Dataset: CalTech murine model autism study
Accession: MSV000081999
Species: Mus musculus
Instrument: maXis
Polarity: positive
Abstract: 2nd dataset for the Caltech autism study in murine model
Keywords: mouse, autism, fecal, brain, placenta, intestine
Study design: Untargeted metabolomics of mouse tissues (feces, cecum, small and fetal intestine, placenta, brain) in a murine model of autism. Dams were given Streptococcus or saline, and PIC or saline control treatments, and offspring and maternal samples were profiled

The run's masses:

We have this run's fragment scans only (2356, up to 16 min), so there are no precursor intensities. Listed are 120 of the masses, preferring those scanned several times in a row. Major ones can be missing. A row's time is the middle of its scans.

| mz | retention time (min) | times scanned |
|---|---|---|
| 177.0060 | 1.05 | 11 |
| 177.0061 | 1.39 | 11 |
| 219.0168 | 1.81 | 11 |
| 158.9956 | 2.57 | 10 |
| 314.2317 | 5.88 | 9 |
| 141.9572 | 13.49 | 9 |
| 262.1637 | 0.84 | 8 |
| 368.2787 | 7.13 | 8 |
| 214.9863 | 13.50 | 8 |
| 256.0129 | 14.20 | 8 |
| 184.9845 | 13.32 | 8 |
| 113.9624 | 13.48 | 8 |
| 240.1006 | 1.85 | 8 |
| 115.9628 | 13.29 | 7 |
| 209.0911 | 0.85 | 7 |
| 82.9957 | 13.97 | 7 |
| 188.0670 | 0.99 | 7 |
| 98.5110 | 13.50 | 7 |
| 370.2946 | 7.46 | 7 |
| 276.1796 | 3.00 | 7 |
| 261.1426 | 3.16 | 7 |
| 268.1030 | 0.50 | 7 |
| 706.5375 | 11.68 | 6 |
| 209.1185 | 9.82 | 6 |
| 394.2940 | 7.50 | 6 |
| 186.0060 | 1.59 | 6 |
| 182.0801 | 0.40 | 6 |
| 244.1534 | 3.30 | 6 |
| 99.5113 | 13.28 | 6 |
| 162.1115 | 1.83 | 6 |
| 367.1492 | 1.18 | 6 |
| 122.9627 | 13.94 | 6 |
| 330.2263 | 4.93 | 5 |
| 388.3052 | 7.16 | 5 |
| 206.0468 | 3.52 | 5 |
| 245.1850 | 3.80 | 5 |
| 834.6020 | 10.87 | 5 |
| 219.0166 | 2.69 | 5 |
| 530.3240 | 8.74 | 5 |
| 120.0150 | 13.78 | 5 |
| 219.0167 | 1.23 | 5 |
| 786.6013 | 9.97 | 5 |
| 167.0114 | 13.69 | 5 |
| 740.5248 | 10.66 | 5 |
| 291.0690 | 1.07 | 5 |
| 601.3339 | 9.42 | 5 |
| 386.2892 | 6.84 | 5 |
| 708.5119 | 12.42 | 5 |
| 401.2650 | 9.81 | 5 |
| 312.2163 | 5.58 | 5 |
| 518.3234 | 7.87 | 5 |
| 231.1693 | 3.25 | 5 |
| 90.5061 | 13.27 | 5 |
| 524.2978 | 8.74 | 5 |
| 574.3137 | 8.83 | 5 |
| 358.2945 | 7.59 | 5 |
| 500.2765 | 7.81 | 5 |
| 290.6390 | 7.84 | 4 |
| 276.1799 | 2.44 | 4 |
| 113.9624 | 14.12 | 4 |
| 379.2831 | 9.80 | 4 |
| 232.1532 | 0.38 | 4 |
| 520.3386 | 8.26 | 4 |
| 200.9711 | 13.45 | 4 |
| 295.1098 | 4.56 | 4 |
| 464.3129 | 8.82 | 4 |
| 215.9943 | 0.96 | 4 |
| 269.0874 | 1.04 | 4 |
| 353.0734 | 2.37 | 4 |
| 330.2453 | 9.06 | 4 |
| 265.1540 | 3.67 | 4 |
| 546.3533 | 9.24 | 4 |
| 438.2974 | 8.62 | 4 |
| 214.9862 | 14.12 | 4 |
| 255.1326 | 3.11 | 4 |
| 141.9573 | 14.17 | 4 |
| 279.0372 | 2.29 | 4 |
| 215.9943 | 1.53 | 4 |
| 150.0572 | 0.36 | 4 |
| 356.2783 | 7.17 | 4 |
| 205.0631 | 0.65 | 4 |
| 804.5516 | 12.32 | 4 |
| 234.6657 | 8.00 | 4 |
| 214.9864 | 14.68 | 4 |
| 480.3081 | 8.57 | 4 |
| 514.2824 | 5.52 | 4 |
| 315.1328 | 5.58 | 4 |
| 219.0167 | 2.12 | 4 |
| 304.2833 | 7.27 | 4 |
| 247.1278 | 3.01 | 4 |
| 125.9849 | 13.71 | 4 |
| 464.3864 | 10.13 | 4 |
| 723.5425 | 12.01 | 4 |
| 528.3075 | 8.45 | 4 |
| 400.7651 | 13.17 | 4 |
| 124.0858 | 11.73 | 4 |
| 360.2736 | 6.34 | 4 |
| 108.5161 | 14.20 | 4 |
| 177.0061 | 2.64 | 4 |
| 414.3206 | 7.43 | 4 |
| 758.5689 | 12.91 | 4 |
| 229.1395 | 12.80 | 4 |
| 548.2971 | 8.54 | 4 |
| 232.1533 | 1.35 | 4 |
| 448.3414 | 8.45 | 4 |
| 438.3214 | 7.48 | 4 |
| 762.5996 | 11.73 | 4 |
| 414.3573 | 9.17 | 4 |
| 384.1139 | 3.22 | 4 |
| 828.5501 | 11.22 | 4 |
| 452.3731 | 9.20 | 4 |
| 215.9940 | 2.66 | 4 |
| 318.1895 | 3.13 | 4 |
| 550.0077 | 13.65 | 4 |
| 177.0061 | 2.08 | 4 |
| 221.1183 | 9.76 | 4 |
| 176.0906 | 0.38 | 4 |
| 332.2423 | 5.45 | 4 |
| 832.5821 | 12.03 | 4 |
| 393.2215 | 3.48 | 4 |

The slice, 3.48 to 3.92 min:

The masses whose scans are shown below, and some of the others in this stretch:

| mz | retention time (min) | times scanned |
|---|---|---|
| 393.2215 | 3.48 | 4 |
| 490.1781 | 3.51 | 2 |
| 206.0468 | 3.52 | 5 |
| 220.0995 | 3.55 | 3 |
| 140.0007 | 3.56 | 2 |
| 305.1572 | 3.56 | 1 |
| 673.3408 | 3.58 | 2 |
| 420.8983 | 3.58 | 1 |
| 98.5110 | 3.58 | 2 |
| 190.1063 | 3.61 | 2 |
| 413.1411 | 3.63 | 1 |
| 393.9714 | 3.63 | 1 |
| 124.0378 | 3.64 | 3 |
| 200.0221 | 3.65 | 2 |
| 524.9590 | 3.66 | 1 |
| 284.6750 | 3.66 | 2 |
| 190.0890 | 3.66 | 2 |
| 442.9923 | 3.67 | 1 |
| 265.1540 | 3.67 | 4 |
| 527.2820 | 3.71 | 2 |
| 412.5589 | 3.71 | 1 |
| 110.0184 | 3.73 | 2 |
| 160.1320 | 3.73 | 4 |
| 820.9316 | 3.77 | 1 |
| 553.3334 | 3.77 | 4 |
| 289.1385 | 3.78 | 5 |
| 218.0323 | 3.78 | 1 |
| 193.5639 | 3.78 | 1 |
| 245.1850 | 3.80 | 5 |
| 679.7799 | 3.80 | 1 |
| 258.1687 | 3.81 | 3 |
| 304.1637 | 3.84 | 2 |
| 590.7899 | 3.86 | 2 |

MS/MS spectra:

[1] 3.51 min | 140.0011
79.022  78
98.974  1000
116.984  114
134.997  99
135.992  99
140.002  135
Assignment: Best ion formula, uncertain: C2H6NO4S+. Confidence 0.74.
Peak assignments: 98.974 = H3O4S+ loss of C2H3N

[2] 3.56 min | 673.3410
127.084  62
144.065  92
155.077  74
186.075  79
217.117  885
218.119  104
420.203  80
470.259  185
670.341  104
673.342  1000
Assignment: Neutral losses: C8H13NO5 to 470.259. Small ions: 144.065 C6H10NO3+.

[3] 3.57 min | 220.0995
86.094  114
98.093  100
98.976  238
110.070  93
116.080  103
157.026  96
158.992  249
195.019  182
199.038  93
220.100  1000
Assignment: No annotation.

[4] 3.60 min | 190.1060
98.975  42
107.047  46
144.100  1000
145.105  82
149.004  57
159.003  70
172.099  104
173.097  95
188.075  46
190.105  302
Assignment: Composition C8H16NO4+; not identified further. This scan alone may not settle the call.

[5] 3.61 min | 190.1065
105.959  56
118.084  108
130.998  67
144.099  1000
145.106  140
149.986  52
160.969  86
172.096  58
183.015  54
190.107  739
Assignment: Composition C8H16NO4+; not identified further. This scan alone may not settle the call.

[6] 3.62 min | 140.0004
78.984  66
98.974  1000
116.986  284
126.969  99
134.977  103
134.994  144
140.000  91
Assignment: Likely inorganic or metal-containing ion. Confidence 0.80.

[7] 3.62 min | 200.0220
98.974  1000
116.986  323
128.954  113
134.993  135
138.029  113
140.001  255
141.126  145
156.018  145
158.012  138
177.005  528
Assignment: Reads as calcium adduct ion (CaC6H10NO4+). This scan alone may not settle the call. Confidence 0.95.

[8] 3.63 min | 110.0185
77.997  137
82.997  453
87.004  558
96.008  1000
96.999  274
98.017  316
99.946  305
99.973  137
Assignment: Likely inorganic or metal-containing ion. This scan alone may not settle the call. Confidence 0.80.

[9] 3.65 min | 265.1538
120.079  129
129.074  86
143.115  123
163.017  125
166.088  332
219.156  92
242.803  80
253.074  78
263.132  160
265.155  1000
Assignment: Small ions: 120.079 C8H10N+. Possible markers: 120.079 (phenylalanine immonium).

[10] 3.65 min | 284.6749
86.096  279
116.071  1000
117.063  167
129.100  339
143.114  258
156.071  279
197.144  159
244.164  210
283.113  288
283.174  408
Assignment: No confident match or formula.

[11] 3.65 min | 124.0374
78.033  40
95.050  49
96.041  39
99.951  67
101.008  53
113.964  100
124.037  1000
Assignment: Best ion formula, uncertain: C4H7NNaO2+. This scan alone may not settle the call.

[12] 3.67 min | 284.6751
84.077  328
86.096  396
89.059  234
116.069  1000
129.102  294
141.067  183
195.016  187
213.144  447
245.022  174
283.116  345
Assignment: No confident match or formula.

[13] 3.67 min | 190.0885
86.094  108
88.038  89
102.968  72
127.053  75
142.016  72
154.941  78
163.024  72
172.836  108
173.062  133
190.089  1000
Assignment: Best ion formula, uncertain: C8H16NO2S+. This scan alone may not settle the call.

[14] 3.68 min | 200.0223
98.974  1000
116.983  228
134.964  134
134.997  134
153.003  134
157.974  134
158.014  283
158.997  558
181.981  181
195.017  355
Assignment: Reads as calcium adduct ion (CaC6H10NO4+). This scan alone may not settle the call. Confidence 0.94.

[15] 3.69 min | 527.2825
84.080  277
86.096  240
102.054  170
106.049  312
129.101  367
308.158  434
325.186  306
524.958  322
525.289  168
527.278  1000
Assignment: Small ions: 106.049 C3H8NO3+, 102.054 C4H8NO2+, 86.096 C5H12N+, 84.080 C5H10N+. Possible markers: 86.096 (leucine or isoleucine immonium), 84.080 (lysine or pipecolate immonium).

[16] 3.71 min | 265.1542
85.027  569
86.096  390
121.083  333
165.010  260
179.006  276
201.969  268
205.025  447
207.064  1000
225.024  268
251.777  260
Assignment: Best ion formula, uncertain: C14H21N2O3+. This scan alone may not settle the call. Much of the strong signal is not assigned to this ion.

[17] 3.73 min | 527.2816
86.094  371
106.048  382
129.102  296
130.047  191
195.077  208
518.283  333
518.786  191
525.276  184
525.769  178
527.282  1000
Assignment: Small ions: 129.102 C6H13N2O+, 106.048 C3H8NO3+.

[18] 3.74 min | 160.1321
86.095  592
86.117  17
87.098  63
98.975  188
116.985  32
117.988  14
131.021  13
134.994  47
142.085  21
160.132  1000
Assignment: Composition C8H18NO2+; not identified further. Confidence 0.99.
Peak assignments: 86.095 = C5H12N+ loss of C3H6O2; 160.132 = C8H18NO2+ (precursor)

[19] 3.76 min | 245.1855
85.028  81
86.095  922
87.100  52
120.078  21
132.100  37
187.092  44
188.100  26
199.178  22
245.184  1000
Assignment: Ion C12H25N2O3+, likely [M+H]+ of C12H24N2O3; structure open. This scan alone may not settle the call. Confidence 0.89.
Peak assignments: 85.028 = C4H5O2+ loss of C8H20N2O; 86.095 = C5H12N+ loss of C7H13NO3; 132.100 = C6H14NO2+ loss of C6H11NO; 245.184 = C12H25N2O3+ (precursor)

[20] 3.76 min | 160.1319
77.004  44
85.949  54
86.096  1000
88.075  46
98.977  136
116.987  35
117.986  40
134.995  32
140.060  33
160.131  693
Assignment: Composition C8H18NO2+; not identified further. Confidence 0.99.
Peak assignments: 86.096 = C5H12N+ loss of C3H6O2; 88.075 = C4H10NO+ loss of C4H8O; 160.131 = C8H18NO2+ (precursor)

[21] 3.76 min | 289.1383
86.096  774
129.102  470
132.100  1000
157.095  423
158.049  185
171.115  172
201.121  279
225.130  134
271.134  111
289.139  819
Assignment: Ion C12H21N2O6+, likely [M+H]+ of C12H20N2O6; structure open. Confidence 0.71.
Peak assignments: 86.096 = C5H12N+; 129.102 = C6H13N2O+ loss of C6H8O5; 132.100 = C6H14NO2+ loss of C6H7NO4; 201.121 = C9H17N2O3+ loss of C3H4O3; 289.139 = C12H21N2O6+ (precursor)

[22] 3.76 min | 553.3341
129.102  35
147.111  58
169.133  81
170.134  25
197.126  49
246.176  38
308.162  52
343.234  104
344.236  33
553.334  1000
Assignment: Small ions: 147.111 C6H15N2O2+, 129.102 C6H13N2O+.

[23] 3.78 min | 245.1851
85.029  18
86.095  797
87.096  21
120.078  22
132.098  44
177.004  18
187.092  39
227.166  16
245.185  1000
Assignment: Ion C12H25N2O3+, likely [M+H]+ of C12H24N2O3; structure open. This scan alone may not settle the call. Confidence 0.89.
Peak assignments: 86.095 = C5H12N+ loss of C7H13NO3; 245.185 = C12H25N2O3+ (precursor)

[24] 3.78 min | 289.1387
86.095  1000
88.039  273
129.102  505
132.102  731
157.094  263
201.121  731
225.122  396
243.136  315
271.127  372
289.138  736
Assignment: Ion C12H21N2O6+, likely [M+H]+ of C12H20N2O6; structure open. Confidence 0.80.
Peak assignments: 86.095 = C5H12N+; 88.039 = C3H6NO2+; 129.102 = C6H13N2O+ loss of C6H8O5; 132.102 = C6H14NO2+ loss of C6H7NO4; 201.121 = C9H17N2O3+ loss of C3H4O3; 225.122 = C11H17N2O3+ loss of CH2O2 + H2O; 271.127 = C12H19N2O5+ loss of H2O; 289.138 = C12H21N2O6+ (precursor)
Ranked candidates for C12H20N2O6 [M+H]+: 2-[[(2S)-2-acetamido-3-carboxypropanoyl]amino]hexanoic acid, CCCCC(NC(=O)C(CC(=O)O)NC(C)=O)C(=O)O: 10%; none of these: 90%

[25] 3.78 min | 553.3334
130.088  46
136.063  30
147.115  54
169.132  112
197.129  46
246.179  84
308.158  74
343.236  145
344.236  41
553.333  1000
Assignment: Small ions: 147.115 C11H15+.

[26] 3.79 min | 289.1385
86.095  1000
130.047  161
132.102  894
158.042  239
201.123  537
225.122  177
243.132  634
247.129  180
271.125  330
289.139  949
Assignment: Ion C12H21N2O6+, likely [M+H]+ of C12H20N2O6; structure open. Confidence 0.99.
Peak assignments: 86.095 = C5H12N+; 132.102 = C6H14NO2+ loss of C6H7NO4; 201.123 = C9H17N2O3+ loss of C3H4O3; 225.122 = C11H17N2O3+ loss of CH2O2 + H2O; 243.132 = C11H19N2O4+ loss of CH2O2; 247.129 = C10H19N2O5+ loss of C2H2O; 289.139 = C12H21N2O6+ (precursor)

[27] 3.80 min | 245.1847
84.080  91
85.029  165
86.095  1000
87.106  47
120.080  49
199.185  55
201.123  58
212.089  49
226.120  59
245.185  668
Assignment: Ion C12H25N2O3+, likely [M+H]+ of C12H24N2O3; structure open. Confidence 0.92.
Peak assignments: 84.080 = C5H10N+ loss of C7H15NO3; 86.095 = C5H12N+ loss of C7H13NO3; 120.080 = C8H10N+; 201.123 = C9H17N2O3+ loss of C3H8; 245.185 = C12H25N2O3+ (precursor)
Ranked candidates for C12H24N2O3 [M+H]+: Leucylleucine, CC(C)CC(N)C(=O)NC(CC(C)C)C(=O)O: 10%; H-Leu-Ile-OH, CCC(C)C(NC(=O)C(N)CC(C)C)C(=O)O: 7%; H-Ile-Leu-OH, CCC(C)C(N)C(=O)NC(CC(C)C)C(=O)O: 3%; none of these: 80%

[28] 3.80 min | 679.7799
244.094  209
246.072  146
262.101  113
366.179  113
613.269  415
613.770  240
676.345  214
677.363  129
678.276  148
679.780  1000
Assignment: No confident match or formula.

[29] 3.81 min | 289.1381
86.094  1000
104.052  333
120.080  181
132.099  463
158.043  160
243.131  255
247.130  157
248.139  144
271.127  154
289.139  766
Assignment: Composition C12H21N2O6+; not identified further. This scan alone may not settle the call.

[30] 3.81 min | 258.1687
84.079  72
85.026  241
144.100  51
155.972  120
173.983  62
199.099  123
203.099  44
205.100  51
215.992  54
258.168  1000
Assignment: Best ion formula, uncertain: C13H24NO4+.

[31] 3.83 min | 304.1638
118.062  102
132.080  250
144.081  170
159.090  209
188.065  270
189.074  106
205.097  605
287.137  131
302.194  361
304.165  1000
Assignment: Likely Val-trp, CC(C)C(N)C(=O)NC(Cc1c[nH]c2ccccc12)C(=O)O or a close isomer (C16H21N3O3, [M+H]+). Confidence 0.75. Likely class: Carboxylic acids and derivatives.
Peak assignments: 132.080 = C9H10N+ loss of C7H12N2O3; 159.090 = C10H11N2+ loss of C6H11NO3; 205.097 = C11H13N2O2+ loss of C5H9NO; 287.137 = C16H19N2O3+ loss of NH3; 304.165 = C16H22N3O3+ (precursor)
Ranked candidates for C16H21N3O3 [M+H]+: Val-trp, CC(C)C(N)C(=O)NC(Cc1c[nH]c2ccccc12)C(=O)O: 32%; 2-(2-aminopentanoylamino)-3-(1H-indol-3-yl)propanoic acid, CCCC(N)C(=O)NC(Cc1c[nH]c2ccccc12)C(=O)O: 18%; tryptophylvaline, CC(C)C(NC(=O)C(N)Cc1c[nH]c2ccccc12)C(=O)O: 6%; none of these: 44%

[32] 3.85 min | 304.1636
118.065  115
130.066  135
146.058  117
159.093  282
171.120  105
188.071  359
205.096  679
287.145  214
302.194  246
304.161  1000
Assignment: Small ions: 118.065 C8H8N+.

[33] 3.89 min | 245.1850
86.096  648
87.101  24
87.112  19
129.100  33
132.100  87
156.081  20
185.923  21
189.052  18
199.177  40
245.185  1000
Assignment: Ion C12H25N2O3+, likely [M+H]+ of C12H24N2O3; structure open. Confidence 0.85. Likely class: Carboxylic acids and derivatives. This scan alone may not settle the call.
Peak assignments: 86.096 = C5H12N+ loss of C7H13NO3; 132.100 = C6H14NO2+ loss of C6H11NO; 245.185 = C12H25N2O3+ (precursor)
Ranked candidates for C12H24N2O3 [M+H]+: Leucylleucine, CC(C)CC(N)C(=O)NC(CC(C)C)C(=O)O: 21%; H-Leu-Ile-OH, CCC(C)C(NC(=O)C(N)CC(C)C)C(=O)O: 9%; none of these: 70%

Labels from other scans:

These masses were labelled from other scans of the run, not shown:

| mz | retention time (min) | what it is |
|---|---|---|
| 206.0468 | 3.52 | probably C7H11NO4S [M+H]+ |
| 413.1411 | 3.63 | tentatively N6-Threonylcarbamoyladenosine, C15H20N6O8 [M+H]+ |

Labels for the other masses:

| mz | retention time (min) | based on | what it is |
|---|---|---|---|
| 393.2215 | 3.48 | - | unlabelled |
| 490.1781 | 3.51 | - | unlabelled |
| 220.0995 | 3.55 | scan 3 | unlabelled |
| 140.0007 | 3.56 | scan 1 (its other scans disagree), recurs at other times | tentatively C2H6NO4S+ (perhaps background, or a peak's tail) |
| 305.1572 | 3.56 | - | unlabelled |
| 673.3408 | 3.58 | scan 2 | unlabelled |
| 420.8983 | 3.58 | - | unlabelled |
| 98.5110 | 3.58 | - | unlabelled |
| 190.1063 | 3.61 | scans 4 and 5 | probably C8H16NO4+ |
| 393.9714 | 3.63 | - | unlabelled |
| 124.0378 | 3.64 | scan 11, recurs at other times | tentatively C4H7NNaO2+ (perhaps background, or a peak's tail) |
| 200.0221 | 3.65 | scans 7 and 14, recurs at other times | probably a calcium adduct ion (perhaps background, or a peak's tail) |
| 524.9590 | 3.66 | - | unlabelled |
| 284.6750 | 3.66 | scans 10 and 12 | unlabelled |
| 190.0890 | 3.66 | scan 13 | tentatively C8H16NO2S+ |
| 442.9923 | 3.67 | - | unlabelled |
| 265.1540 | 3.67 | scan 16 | tentatively C14H21N2O3+ (the spectrum may be mixed) |
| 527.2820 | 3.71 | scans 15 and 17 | unlabelled |
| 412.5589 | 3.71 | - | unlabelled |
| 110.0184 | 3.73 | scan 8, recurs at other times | probably an inorganic or metal-containing ion (perhaps background, or a peak's tail) |
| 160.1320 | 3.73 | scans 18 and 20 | C8H18NO2+ |
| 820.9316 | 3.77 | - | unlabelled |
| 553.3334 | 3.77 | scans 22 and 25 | unlabelled |
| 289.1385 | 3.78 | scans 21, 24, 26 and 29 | probably C12H20N2O6 [M+H]+ |
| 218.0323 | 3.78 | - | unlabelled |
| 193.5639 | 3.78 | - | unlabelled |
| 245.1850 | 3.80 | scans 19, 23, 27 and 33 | probably C12H24N2O3 [M+H]+ |
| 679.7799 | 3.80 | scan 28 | unlabelled |
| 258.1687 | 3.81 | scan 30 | tentatively C13H24NO4+ |
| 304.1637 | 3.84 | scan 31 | likely Val-trp or an isomer, C16H21N3O3 [M+H]+ |
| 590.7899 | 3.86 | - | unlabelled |